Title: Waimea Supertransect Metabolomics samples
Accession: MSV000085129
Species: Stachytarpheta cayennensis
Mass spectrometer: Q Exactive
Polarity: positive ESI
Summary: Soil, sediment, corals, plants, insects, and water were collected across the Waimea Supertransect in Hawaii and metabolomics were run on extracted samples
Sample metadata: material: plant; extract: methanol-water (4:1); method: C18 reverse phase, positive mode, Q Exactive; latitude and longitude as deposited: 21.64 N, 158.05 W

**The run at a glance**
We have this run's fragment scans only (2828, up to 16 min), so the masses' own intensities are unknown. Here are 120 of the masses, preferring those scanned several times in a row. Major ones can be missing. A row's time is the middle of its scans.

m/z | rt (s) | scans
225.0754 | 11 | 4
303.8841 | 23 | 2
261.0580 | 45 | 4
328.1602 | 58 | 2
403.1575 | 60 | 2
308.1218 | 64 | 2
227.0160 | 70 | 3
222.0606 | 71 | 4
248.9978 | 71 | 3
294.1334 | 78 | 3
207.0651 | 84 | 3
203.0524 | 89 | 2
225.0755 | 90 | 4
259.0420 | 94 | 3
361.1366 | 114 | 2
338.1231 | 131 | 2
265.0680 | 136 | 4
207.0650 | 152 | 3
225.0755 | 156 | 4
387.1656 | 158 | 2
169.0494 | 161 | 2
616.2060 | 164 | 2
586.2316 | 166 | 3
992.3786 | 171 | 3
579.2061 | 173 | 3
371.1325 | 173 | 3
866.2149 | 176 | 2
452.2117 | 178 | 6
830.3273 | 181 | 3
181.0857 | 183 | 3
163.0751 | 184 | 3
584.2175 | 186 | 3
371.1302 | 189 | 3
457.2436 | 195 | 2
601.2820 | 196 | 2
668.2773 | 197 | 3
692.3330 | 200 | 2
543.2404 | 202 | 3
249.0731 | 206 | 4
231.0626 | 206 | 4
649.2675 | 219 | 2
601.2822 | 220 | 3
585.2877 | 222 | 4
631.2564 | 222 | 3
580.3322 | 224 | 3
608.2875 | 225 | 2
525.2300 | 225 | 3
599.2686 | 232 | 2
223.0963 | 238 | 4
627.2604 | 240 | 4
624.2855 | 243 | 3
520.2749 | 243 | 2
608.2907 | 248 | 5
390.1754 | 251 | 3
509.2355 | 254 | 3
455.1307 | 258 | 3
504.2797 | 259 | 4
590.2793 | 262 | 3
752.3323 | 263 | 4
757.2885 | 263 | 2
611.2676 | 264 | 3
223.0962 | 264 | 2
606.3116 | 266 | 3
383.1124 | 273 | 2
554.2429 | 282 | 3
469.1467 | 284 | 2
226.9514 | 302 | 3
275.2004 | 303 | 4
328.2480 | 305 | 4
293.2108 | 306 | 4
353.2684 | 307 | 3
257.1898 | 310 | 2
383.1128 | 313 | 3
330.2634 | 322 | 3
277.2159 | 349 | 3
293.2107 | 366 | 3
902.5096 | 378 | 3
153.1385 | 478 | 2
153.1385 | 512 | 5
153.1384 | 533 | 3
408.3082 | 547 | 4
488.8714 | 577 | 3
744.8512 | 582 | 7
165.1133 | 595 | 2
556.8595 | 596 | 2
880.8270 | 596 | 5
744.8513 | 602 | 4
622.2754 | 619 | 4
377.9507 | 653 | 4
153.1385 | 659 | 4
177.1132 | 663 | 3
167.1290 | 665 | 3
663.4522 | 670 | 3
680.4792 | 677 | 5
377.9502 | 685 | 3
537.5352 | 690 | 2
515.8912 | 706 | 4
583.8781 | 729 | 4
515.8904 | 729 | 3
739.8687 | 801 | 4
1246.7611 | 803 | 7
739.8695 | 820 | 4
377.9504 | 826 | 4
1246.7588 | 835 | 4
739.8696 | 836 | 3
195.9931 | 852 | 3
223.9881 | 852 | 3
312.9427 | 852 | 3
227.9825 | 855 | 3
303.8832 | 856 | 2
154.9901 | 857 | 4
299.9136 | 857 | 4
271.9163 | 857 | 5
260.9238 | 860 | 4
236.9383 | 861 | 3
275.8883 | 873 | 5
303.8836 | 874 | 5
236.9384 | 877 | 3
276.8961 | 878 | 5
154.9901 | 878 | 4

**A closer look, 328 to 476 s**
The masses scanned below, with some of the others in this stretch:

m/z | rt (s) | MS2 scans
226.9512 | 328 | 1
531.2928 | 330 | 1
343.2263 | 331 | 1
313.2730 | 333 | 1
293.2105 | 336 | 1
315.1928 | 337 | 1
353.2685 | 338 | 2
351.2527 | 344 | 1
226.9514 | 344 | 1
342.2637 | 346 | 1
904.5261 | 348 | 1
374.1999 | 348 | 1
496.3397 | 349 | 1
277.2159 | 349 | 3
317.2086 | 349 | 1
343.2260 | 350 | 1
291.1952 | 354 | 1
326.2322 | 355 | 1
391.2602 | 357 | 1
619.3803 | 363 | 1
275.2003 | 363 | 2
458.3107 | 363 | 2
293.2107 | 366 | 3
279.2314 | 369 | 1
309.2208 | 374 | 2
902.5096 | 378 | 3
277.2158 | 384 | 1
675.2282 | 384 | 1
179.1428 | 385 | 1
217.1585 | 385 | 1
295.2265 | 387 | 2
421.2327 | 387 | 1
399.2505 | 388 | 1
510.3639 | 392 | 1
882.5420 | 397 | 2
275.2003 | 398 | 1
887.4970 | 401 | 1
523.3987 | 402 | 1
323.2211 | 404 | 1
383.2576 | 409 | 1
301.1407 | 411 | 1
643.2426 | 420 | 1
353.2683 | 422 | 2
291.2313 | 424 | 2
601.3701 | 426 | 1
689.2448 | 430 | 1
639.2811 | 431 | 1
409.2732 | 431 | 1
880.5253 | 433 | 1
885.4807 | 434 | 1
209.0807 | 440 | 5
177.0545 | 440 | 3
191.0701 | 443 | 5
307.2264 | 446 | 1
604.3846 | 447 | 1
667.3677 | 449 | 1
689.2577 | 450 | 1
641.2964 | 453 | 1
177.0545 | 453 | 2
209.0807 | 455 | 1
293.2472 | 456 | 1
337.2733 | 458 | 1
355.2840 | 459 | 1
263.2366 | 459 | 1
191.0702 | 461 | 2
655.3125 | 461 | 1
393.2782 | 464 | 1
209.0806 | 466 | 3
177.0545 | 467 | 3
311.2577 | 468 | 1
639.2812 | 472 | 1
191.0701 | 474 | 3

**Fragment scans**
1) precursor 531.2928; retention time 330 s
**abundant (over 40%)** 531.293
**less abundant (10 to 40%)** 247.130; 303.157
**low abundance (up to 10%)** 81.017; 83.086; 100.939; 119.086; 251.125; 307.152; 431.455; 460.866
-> Likely formula C28H44O8 ([M+Na]+, ion C28H44NaO8+).
Fragment ions: 531.293 C28H44NaO8+ precursor; 307.152 C15H24NaO5+; 303.157 C16H24NaO4+; 247.130 C13H20NaO3+; 119.086 C9H11+; 83.086 C6H11+

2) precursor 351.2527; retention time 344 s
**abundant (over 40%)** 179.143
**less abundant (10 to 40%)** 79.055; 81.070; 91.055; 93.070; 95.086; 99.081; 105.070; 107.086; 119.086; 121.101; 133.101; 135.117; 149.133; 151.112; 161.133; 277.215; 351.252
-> Ion formula C21H35O4+; adduct and structure open.
Fragment ions: 351.252 C21H35O4+ precursor; 179.143 C12H19O+; 161.133 C12H17+; 151.112 C10H15O+; 149.133 C11H17+; 135.117 C10H15+; 133.101 C10H13+; 121.101 C9H13+; 119.086 C9H11+; 107.086 C8H11+; 105.070 C8H9+; 99.081 C6H11O+; 95.086 C7H11+; 93.070 C7H9+; 91.055 C7H7+; 81.070 C6H9+; 79.055 C6H7+

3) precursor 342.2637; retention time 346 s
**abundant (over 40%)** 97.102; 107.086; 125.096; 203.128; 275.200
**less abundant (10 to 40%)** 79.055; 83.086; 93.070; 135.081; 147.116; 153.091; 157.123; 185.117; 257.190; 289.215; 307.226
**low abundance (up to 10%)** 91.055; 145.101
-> Likely formula C19H32O4 ([M+NH4]+, ion C19H36NO4+).
Fragment ions: 307.226 C19H31O3+ loss of H2O + NH3; 275.200 C18H27O2+; 257.190 C18H25O+; 203.128 C10H19O4+; 185.117 C10H17O3+; 157.123 C9H17O2+; 153.091 C9H13O2+; 147.116 C11H15+; 145.101 C11H13+; 135.081 C9H11O+; 125.096 C8H13O+; 107.086 C8H11+; 97.102 C7H13+; 93.070 C7H9+; 91.055 C7H7+; 83.086 C6H11+; 79.055 C6H7+

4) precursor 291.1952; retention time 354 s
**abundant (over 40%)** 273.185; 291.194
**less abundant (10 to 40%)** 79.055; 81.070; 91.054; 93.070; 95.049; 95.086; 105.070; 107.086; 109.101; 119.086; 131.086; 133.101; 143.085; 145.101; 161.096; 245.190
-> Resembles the [M+H-H2O]+ spectrum of FA 18:4+1O (CCC=CCC1C(=O)C=CC1CCCCCCCC(=O)O, m/z 275.2006); the precursor differs by +O. That gives C18H27O3+. Suggests an extra oxygen (hydroxylated or oxidized form). Treat the relationship as a lead only.
Fragment ions: 291.194 C18H27O3+ precursor; 273.185 C18H25O2+ loss of H2O; 161.096 C11H13O+; 145.101 C11H13+; 143.085 C11H11+; 133.101 C10H13+; 131.086 C10H11+; 119.086 C9H11+; 109.101 C8H13+; 107.086 C8H11+; 105.070 C8H9+; 95.086 C7H11+; 95.049 C6H7O+; 93.070 C7H9+; 91.054 C7H7+; 81.070 C6H9+; 79.055 C6H7+

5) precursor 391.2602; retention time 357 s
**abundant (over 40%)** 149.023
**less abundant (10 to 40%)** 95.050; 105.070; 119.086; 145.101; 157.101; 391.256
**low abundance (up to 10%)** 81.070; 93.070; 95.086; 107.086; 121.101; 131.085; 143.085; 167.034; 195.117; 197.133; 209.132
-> Ion formula probably C25H36NaO2+. This ion alone may not settle the call. Much of the strong signal is not assigned to this ion.

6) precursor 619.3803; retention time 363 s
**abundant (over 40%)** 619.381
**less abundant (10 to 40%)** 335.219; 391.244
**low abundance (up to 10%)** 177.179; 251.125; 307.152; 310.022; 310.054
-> Ion formula probably C30H60KO10+. This ion alone may not settle the call.

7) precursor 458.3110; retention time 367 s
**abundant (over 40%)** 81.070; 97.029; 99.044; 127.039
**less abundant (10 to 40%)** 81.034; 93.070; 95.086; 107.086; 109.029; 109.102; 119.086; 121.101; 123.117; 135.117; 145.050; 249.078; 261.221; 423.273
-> Likely formula C24H40O7 ([M+NH4]+, ion C24H44NO7+).
Fragment ions: 261.221 C18H29O+; 145.050 C6H9O4+; 135.117 C10H15+; 127.039 C6H7O3+; 123.117 C9H15+; 121.101 C9H13+; 119.086 C9H11+; 109.102 C8H13+; 109.029 C6H5O2+; 107.086 C8H11+; 99.044 C5H7O2+; 97.029 C5H5O2+; 95.086 C7H11+; 93.070 C7H9+; 81.070 C6H9+; 81.034 C5H5O+

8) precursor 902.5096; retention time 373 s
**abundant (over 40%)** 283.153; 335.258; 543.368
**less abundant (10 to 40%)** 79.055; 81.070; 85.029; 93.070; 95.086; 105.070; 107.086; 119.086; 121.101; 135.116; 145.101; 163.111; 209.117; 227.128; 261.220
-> Likely formula C45H72O17 ([M+NH4]+, ion C45H76NO17+).
Fragment ions: 543.368 C33H51O6+; 335.258 C21H35O3+; 283.153 C15H23O5+; 227.128 C12H19O4+; 209.117 C12H17O3+; 163.111 C11H15O+; 145.101 C11H13+; 135.116 C10H15+; 121.101 C9H13+; 119.086 C9H11+; 107.086 C8H11+; 105.070 C8H9+; 95.086 C7H11+; 93.070 C7H9+; 85.029 C4H5O2+; 81.070 C6H9+; 79.055 C6H7+

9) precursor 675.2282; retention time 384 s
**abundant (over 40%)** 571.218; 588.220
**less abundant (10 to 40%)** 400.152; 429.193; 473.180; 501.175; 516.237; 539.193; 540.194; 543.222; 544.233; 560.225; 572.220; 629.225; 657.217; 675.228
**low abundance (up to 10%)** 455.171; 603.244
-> Precursor loses H2O to 657.217, CH2O2 to 629.225. No confident formula. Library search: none.

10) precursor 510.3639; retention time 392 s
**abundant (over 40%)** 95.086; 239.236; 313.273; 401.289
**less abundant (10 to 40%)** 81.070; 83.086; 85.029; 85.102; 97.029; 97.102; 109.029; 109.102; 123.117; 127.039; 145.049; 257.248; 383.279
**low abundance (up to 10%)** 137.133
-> Likely formula C25H48O9 ([M+NH4]+, ion C25H52NO9+).
Possible structures for C25H48O9 [M+NH4]+ (probability): CCCCCCCCCCCCCCCC(=O)OCC1OC(OCC(O)CO)C(O)C(O)C1O, p=0.19; other, p=0.81
Fragment ions: 401.289 C22H41O6+; 383.279 C22H39O5+; 313.273 C19H37O3+; 257.248 C16H33O2+; 239.236 C16H31O+; 145.049 C6H9O4+; 137.133 C10H17+; 127.039 C6H7O3+; 123.117 C9H15+; 109.102 C8H13+; 109.029 C6H5O2+; 97.102 C7H13+; 97.029 C5H5O2+; 95.086 C7H11+; 85.102 C6H13+; 85.029 C4H5O2+; 83.086 C6H11+; 81.070 C6H9+

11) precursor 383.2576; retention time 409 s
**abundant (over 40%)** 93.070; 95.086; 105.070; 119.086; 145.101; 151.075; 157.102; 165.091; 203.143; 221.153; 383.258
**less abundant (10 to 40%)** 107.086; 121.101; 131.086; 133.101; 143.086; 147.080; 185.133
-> Ion formula C25H35O3+; adduct and structure open.
Fragment ions: 383.258 C25H35O3+ precursor; 221.153 C14H21O2+; 203.143 C14H19O+; 185.133 C14H17+; 165.091 C10H13O2+; 157.102 C12H13+; 151.075 C9H11O2+; 147.080 C10H11O+; 145.101 C11H13+; 143.086 C11H11+; 133.101 C10H13+; 131.086 C10H11+; 121.101 C9H13+; 119.086 C9H11+; 107.086 C8H11+; 105.070 C8H9+; 95.086 C7H11+; 93.070 C7H9+

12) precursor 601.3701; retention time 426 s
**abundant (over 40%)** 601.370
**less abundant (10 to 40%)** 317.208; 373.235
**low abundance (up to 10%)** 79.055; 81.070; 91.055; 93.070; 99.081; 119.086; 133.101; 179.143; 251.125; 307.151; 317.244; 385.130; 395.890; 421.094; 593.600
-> Fragments with one fitting formula: 133.101 C10H13+, 81.070 C6H9+. Ranked ion formulas (unconfirmed): C33H54NaO8+, score 0.35. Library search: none.

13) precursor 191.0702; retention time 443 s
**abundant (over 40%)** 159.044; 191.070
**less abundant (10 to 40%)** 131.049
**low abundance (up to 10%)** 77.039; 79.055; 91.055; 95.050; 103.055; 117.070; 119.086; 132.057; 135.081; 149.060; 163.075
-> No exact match. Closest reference: Sinapyl alcohol, COc1cc(C=CCO)cc(OC)c1O ([M+H-H2O]+ 193.0859), shifted by -2.0157 (-H2). That gives C11H11O3+. The scaffold is a hypothesis.
Fragment ions: 191.070 C11H11O3+ precursor; 163.075 C10H11O2+ loss of CO; 159.044 C10H7O2+ loss of CH4O; 149.060 C9H9O2+ loss of C2H2O; 135.081 C9H11O+ loss of C2O2; 131.049 C9H7O+ loss of C2H4O2; 119.086 C9H11+ loss of C2O3; 117.070 C9H9+ loss of C2H2O3; 103.055 C8H7+ loss of C3H4O3; 95.050 C6H7O+ loss of C5H4O2; 91.055 C7H7+; 79.055 C6H7+; 77.039 C6H5+

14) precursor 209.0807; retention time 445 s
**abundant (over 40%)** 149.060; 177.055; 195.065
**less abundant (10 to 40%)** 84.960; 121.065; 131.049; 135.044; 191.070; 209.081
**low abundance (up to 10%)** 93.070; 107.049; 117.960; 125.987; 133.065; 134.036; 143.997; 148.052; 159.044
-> Ion formula C11H13O4+; adduct and structure open.
Fragment ions: 209.081 C11H13O4+ precursor; 195.065 C10H11O4+ loss of CH2; 191.070 C11H11O3+ loss of H2O; 177.055 C10H9O3+ loss of CH4O; 159.044 C10H7O2+; 149.060 C9H9O2+ loss of C2H4O2; 135.044 C8H7O2+ loss of C3H6O2; 131.049 C9H7O+ loss of C2H6O3; 121.065 C8H9O+ loss of C3H4O3; 107.049 C7H7O+; 93.070 C7H9+

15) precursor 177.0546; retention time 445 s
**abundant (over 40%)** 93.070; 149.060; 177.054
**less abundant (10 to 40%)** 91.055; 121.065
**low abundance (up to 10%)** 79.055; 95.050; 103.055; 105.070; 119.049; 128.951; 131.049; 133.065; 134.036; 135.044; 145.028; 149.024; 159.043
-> Ion formula C10H9O3+; adduct and structure open. Class: Benzofurans.
Fragment ions: 177.054 C10H9O3+ precursor; 149.060 C9H9O2+ loss of CO; 131.049 C9H7O+ loss of CH2O2; 121.065 C8H9O+ loss of C2O2; 105.070 C8H9+ loss of C2O3; 95.050 C6H7O+ loss of C4H2O2; 93.070 C7H9+ loss of C3O3; 91.055 C7H7+ loss of C3H2O3

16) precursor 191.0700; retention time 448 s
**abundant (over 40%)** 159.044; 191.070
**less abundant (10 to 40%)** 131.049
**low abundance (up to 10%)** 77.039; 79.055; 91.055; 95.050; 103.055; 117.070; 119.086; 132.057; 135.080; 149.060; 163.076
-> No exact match. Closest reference: Sinapyl alcohol, COc1cc(C=CCO)cc(OC)c1O ([M+H-H2O]+ 193.0859), shifted by -2.0157 (-H2). Ion formula C11H11O3+. The formula is firmer than the structure.
Fragment ions: 191.070 C11H11O3+ precursor; 163.076 C10H11O2+ loss of CO; 159.044 C10H7O2+ loss of CH4O; 149.060 C9H9O2+ loss of C2H2O; 135.080 C9H11O+ loss of C2O2; 131.049 C9H7O+ loss of C2H4O2; 119.086 C9H11+ loss of C2O3; 117.070 C9H9+ loss of C2H2O3; 103.055 C8H7+ loss of C3H4O3; 95.050 C6H7O+ loss of C5H4O2; 91.055 C7H7+; 79.055 C6H7+; 77.039 C6H5+

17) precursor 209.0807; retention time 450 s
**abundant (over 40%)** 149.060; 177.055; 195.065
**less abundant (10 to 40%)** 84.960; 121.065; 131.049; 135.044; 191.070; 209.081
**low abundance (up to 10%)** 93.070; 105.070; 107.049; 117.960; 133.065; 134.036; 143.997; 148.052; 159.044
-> Ion formula C11H13O4+; adduct and structure open.
Fragment ions: 209.081 C11H13O4+ precursor; 195.065 C10H11O4+ loss of CH2; 191.070 C11H11O3+ loss of H2O; 177.055 C10H9O3+ loss of CH4O; 159.044 C10H7O2+; 149.060 C9H9O2+ loss of C2H4O2; 135.044 C8H7O2+ loss of C3H6O2; 131.049 C9H7O+ loss of C2H6O3; 121.065 C8H9O+ loss of C3H4O3; 107.049 C7H7O+; 93.070 C7H9+

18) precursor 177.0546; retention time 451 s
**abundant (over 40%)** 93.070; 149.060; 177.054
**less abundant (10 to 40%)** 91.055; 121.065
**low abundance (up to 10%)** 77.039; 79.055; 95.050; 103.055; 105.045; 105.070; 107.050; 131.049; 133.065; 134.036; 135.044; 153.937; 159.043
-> Ion formula C10H9O3+; adduct and structure open. Class: Benzofurans.
Fragment ions: 177.054 C10H9O3+ precursor; 149.060 C9H9O2+ loss of CO; 131.049 C9H7O+ loss of CH2O2; 121.065 C8H9O+ loss of C2O2; 105.070 C8H9+ loss of C2O3; 103.055 C8H7+ loss of C2H2O3; 95.050 C6H7O+ loss of C4H2O2; 93.070 C7H9+ loss of C3O3; 91.055 C7H7+ loss of C3H2O3

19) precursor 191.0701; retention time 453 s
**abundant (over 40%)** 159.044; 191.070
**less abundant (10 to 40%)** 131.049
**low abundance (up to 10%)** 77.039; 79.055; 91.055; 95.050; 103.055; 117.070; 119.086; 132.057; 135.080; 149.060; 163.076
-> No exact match. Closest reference: Sinapyl alcohol, COc1cc(C=CCO)cc(OC)c1O ([M+H-H2O]+ 193.0859), shifted by -2.0157 (-H2). That gives C11H11O3+. The formula is firmer than the structure.
Fragment ions: 191.070 C11H11O3+ precursor; 163.076 C10H11O2+ loss of CO; 159.044 C10H7O2+ loss of CH4O; 149.060 C9H9O2+ loss of C2H2O; 135.080 C9H11O+ loss of C2O2; 131.049 C9H7O+ loss of C2H4O2; 119.086 C9H11+ loss of C2O3; 117.070 C9H9+ loss of C2H2O3; 103.055 C8H7+ loss of C3H4O3; 95.050 C6H7O+ loss of C5H4O2; 91.055 C7H7+; 79.055 C6H7+; 77.039 C6H5+

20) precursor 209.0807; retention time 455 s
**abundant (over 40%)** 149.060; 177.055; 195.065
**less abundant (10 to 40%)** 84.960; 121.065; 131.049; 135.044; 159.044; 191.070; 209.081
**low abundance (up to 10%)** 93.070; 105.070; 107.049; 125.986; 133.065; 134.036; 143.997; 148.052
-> Ion formula C11H13O4+; adduct and structure open.
Fragment ions: 209.081 C11H13O4+ precursor; 195.065 C10H11O4+ loss of CH2; 191.070 C11H11O3+ loss of H2O; 177.055 C10H9O3+ loss of CH4O; 159.044 C10H7O2+; 149.060 C9H9O2+ loss of C2H4O2; 135.044 C8H7O2+ loss of C3H6O2; 131.049 C9H7O+ loss of C2H6O3; 121.065 C8H9O+ loss of C3H4O3; 107.049 C7H7O+; 105.070 C8H9+; 93.070 C7H9+

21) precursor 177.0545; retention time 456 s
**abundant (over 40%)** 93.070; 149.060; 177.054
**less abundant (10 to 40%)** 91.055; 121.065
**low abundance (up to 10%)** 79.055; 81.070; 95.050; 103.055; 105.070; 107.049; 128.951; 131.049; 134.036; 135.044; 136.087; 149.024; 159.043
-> Ion formula C10H9O3+; adduct and structure open. Class: Benzofurans.
Fragment ions: 177.054 C10H9O3+ precursor; 149.060 C9H9O2+ loss of CO; 131.049 C9H7O+ loss of CH2O2; 121.065 C8H9O+ loss of C2O2; 105.070 C8H9+ loss of C2O3; 95.050 C6H7O+ loss of C4H2O2; 93.070 C7H9+ loss of C3O3; 91.055 C7H7+ loss of C3H2O3

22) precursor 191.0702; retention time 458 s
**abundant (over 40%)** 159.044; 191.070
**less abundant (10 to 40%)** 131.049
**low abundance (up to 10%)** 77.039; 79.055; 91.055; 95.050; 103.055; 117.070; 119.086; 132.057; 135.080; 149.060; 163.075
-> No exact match. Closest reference: Sinapyl alcohol, COc1cc(C=CCO)cc(OC)c1O ([M+H-H2O]+ 193.0859), shifted by -2.0157 (-H2). That gives C11H11O3+. Treat the relationship as a lead only.
Fragment ions: 191.070 C11H11O3+ precursor; 163.075 C10H11O2+ loss of CO; 159.044 C10H7O2+ loss of CH4O; 149.060 C9H9O2+ loss of C2H2O; 135.080 C9H11O+ loss of C2O2; 131.049 C9H7O+ loss of C2H4O2; 119.086 C9H11+ loss of C2O3; 117.070 C9H9+ loss of C2H2O3; 103.055 C8H7+ loss of C3H4O3; 95.050 C6H7O+ loss of C5H4O2; 91.055 C7H7+; 79.055 C6H7+; 77.039 C6H5+

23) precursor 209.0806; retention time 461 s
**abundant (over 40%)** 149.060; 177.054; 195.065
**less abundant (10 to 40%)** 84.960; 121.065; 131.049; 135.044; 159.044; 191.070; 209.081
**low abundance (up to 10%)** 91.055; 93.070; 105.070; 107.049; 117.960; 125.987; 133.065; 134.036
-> Ion formula C11H13O4+; adduct and structure open.
Fragment ions: 209.081 C11H13O4+ precursor; 195.065 C10H11O4+ loss of CH2; 191.070 C11H11O3+ loss of H2O; 177.054 C10H9O3+ loss of CH4O; 159.044 C10H7O2+; 149.060 C9H9O2+ loss of C2H4O2; 135.044 C8H7O2+ loss of C3H6O2; 133.065 C9H9O+ loss of C2H4O3; 131.049 C9H7O+ loss of C2H6O3; 121.065 C8H9O+ loss of C3H4O3; 93.070 C7H9+

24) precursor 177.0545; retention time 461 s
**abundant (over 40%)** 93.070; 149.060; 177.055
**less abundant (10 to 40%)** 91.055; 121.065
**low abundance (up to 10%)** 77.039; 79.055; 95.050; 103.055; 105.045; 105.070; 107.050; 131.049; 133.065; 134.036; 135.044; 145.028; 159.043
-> Ion formula C10H9O3+; adduct and structure open. Class: Benzofurans.
Fragment ions: 177.055 C10H9O3+ precursor; 149.060 C9H9O2+ loss of CO; 131.049 C9H7O+ loss of CH2O2; 121.065 C8H9O+ loss of C2O2; 105.070 C8H9+ loss of C2O3; 95.050 C6H7O+ loss of C4H2O2; 93.070 C7H9+ loss of C3O3; 91.055 C7H7+ loss of C3H2O3

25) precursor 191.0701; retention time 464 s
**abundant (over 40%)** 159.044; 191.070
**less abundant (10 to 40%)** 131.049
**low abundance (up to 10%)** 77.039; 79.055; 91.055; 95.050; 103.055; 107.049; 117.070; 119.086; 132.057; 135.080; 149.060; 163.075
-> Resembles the [M+H-H2O]+ spectrum of Sinapyl alcohol (COc1cc(C=CCO)cc(OC)c1O, m/z 193.0859); the precursor differs by -H2. Ion formula C11H11O3+. The scaffold is a hypothesis.
Fragment ions: 191.070 C11H11O3+ precursor; 163.075 C10H11O2+ loss of CO; 159.044 C10H7O2+ loss of CH4O; 149.060 C9H9O2+ loss of C2H2O; 135.080 C9H11O+ loss of C2O2; 131.049 C9H7O+ loss of C2H4O2; 119.086 C9H11+ loss of C2O3; 117.070 C9H9+ loss of C2H2O3; 107.049 C7H7O+ loss of C4H4O2; 103.055 C8H7+ loss of C3H4O3; 95.050 C6H7O+ loss of C5H4O2; 91.055 C7H7+; 79.055 C6H7+; 77.039 C6H5+

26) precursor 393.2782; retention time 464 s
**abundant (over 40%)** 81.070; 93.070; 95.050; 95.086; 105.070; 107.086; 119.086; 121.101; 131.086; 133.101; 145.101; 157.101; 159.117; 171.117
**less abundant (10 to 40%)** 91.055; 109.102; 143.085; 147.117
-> Likely formula C27H36O2 ([M+H]+, ion C27H37O2+). Class: Prenol lipids.
Possible structures for C27H36O2 [M+H]+ (probability): 3-hydroxy-10'-apo-alpha-carotenal, CC(C=CC=O)=CC=CC=C(C)C=CC=C(C)C=CC1C(C)=CC(O)CC1(C)C, p=0.37; other, p=0.63
Fragment ions: 171.117 C13H15+; 159.117 C12H15+; 157.101 C12H13+; 147.117 C11H15+; 145.101 C11H13+; 143.085 C11H11+; 133.101 C10H13+; 131.086 C10H11+; 121.101 C9H13+; 119.086 C9H11+; 109.102 C8H13+; 107.086 C8H11+; 105.070 C8H9+; 95.086 C7H11+; 95.050 C6H7O+; 93.070 C7H9+; 91.055 C7H7+; 81.070 C6H9+

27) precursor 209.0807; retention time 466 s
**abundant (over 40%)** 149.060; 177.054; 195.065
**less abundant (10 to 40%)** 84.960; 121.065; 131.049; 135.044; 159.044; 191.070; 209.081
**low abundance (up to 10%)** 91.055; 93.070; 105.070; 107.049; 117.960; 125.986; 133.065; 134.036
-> Ion formula C11H13O4+; adduct and structure open.
Fragment ions: 209.081 C11H13O4+ precursor; 195.065 C10H11O4+ loss of CH2; 191.070 C11H11O3+ loss of H2O; 177.054 C10H9O3+ loss of CH4O; 159.044 C10H7O2+; 149.060 C9H9O2+ loss of C2H4O2; 135.044 C8H7O2+ loss of C3H6O2; 131.049 C9H7O+ loss of C2H6O3; 121.065 C8H9O+ loss of C3H4O3; 107.049 C7H7O+; 93.070 C7H9+

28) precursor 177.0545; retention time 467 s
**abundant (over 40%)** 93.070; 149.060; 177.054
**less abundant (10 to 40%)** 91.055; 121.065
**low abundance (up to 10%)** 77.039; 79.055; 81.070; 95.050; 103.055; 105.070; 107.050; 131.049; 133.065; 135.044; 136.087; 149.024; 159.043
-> Ion formula C10H9O3+; adduct and structure open. Class: Benzofurans.
Fragment ions: 177.054 C10H9O3+ precursor; 149.060 C9H9O2+ loss of CO; 131.049 C9H7O+ loss of CH2O2; 121.065 C8H9O+ loss of C2O2; 105.070 C8H9+ loss of C2O3; 95.050 C6H7O+ loss of C4H2O2; 93.070 C7H9+ loss of C3O3; 91.055 C7H7+ loss of C3H2O3

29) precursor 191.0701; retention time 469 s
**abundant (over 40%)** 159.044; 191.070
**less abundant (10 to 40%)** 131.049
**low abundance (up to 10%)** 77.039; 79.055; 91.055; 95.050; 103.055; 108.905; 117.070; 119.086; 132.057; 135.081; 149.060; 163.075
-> Ion formula C11H11O3+; adduct and structure open.
Fragment ions: 191.070 C11H11O3+ precursor; 159.044 C10H7O2+ loss of CH4O; 131.049 C9H7O+ loss of C2H4O2; 119.086 C9H11+ loss of C2O3; 103.055 C8H7+ loss of C3H4O3; 95.050 C6H7O+ loss of C5H4O2

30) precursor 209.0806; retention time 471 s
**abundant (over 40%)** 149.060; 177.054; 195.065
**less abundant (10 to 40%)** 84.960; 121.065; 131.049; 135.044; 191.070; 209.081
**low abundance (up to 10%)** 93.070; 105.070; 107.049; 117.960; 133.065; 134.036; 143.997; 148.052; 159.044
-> Ion formula C11H13O4+; adduct and structure open.
Fragment ions: 209.081 C11H13O4+ precursor; 195.065 C10H11O4+ loss of CH2; 191.070 C11H11O3+ loss of H2O; 177.054 C10H9O3+ loss of CH4O; 159.044 C10H7O2+; 149.060 C9H9O2+ loss of C2H4O2; 135.044 C8H7O2+ loss of C3H6O2; 131.049 C9H7O+ loss of C2H6O3; 121.065 C8H9O+ loss of C3H4O3; 93.070 C7H9+

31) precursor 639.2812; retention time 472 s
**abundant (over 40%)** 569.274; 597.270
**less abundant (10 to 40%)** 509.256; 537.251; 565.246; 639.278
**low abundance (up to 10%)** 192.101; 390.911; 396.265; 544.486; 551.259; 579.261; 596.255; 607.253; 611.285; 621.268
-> Ion formula C36H39N4O7+; adduct and structure open. Class: Tetrapyrroles and derivatives.
Fragment ions: 639.278 C36H39N4O7+ precursor; 597.270 C34H37N4O6+ loss of C2H2O; 579.261 C34H35N4O5+ loss of C2H4O2; 565.246 C33H33N4O5+ loss of C3H6O2; 537.251 C32H33N4O4+; 509.256 C31H33N4O3+

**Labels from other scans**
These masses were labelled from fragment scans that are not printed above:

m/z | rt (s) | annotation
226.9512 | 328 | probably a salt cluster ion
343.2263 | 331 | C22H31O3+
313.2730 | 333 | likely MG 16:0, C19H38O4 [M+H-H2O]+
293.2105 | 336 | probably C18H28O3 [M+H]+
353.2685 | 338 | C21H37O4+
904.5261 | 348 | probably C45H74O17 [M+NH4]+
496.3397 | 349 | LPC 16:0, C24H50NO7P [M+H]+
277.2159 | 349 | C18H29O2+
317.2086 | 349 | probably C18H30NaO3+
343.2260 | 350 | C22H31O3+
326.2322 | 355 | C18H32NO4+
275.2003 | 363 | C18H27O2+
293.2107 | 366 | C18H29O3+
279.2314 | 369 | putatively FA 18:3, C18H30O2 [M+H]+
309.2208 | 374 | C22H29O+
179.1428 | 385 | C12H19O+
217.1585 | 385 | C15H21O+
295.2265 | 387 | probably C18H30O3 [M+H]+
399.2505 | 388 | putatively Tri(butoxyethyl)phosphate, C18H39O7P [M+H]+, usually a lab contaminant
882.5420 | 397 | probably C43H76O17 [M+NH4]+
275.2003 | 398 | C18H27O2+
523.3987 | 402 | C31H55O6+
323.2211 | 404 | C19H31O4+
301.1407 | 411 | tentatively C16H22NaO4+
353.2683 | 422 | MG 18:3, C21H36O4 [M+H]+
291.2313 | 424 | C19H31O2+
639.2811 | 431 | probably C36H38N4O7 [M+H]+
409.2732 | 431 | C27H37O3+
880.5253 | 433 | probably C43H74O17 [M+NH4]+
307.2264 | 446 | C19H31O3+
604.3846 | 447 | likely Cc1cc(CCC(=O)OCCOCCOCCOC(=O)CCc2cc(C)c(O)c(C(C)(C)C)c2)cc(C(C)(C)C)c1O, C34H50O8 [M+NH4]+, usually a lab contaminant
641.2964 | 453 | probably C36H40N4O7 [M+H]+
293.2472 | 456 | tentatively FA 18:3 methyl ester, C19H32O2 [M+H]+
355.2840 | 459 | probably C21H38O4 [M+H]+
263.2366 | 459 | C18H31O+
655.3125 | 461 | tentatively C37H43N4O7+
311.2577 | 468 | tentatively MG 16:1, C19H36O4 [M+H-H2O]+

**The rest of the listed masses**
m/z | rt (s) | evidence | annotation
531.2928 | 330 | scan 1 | probably C28H44O8 [M+Na]+
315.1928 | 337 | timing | probably [M+Na]+ of the molecule that gives 293.2105 (C18H28O3)
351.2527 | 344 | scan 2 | C21H35O4+
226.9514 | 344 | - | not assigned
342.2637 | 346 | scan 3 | probably C19H32O4 [M+NH4]+
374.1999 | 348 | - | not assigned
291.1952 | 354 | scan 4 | C18H27O3+
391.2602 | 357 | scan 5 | tentatively C25H36NaO2+ (the spectrum may be mixed)
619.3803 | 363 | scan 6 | tentatively C30H60KO10+
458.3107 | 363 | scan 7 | probably C24H40O7 [M+NH4]+
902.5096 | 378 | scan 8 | probably C45H72O17 [M+NH4]+
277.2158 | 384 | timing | probably [M+H-H2O]+ of the molecule that gives 295.2265 (C18H30O3)
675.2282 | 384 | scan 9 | not assigned
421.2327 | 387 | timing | probably [M+Na]+ of the molecule that gives 399.2505 (putatively Tri(butoxyethyl)phosphate), usually a lab contaminant
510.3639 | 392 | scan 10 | probably C25H48O9 [M+NH4]+
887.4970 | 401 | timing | probably [M+Na]+ of the molecule that gives 882.5420 (C43H76O17)
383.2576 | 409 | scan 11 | C25H35O3+
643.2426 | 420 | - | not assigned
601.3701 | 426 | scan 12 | not assigned
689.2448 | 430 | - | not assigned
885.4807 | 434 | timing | probably [M+Na]+ of the molecule that gives 880.5253 (C43H74O17)
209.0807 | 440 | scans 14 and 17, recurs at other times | C11H13O4+ (perhaps background, or a peak's tail)
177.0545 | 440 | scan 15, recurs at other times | C10H9O3+ (perhaps background, or a peak's tail)
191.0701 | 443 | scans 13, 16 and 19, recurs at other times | C11H11O3+ (perhaps background, or a peak's tail)
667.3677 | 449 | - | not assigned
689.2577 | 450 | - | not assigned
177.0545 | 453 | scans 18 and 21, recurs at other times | C10H9O3+ (perhaps background, or a peak's tail)
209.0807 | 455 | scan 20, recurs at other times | C11H13O4+ (perhaps background, or a peak's tail)
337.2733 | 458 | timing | probably [M+H-H2O]+ of the molecule that gives 355.2840 (C21H38O4)
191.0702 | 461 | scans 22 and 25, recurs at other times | C11H11O3+ (perhaps background, or a peak's tail)
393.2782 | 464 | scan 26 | probably C27H36O2 [M+H]+
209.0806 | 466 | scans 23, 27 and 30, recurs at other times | C11H13O4+ (perhaps background, or a peak's tail)
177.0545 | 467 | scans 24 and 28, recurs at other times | C10H9O3+ (perhaps background, or a peak's tail)
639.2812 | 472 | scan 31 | C36H39N4O7+
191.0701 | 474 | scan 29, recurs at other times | C11H11O3+ (perhaps background, or a peak's tail)

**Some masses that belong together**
- At 336 s, 2 masses probably come from one molecule, C18H28O3: 293.2105 [M+H]+ and 315.1928 [M+Na]+.
- At 387 s, 2 masses probably come from one molecule, C18H30O3: 295.2265 [M+H]+ and 277.2158 [M+H-H2O]+.
- At 388 s, 2 masses probably come from one molecule, putatively Tri(butoxyethyl)phosphate (C18H39O7P), usually a lab contaminant: 399.2505 [M+H]+ and 421.2327 [M+Na]+.
- At 397 s, 2 masses probably come from one molecule, C43H76O17: 882.5420 [M+NH4]+ and 887.4970 [M+Na]+.
- At 433 s, 2 masses probably come from one molecule, C43H74O17: 880.5253 [M+NH4]+ and 885.4807 [M+Na]+.
- At 459 s, 2 masses probably come from one molecule, C21H38O4: 355.2840 [M+H]+ and 337.2733 [M+H-H2O]+.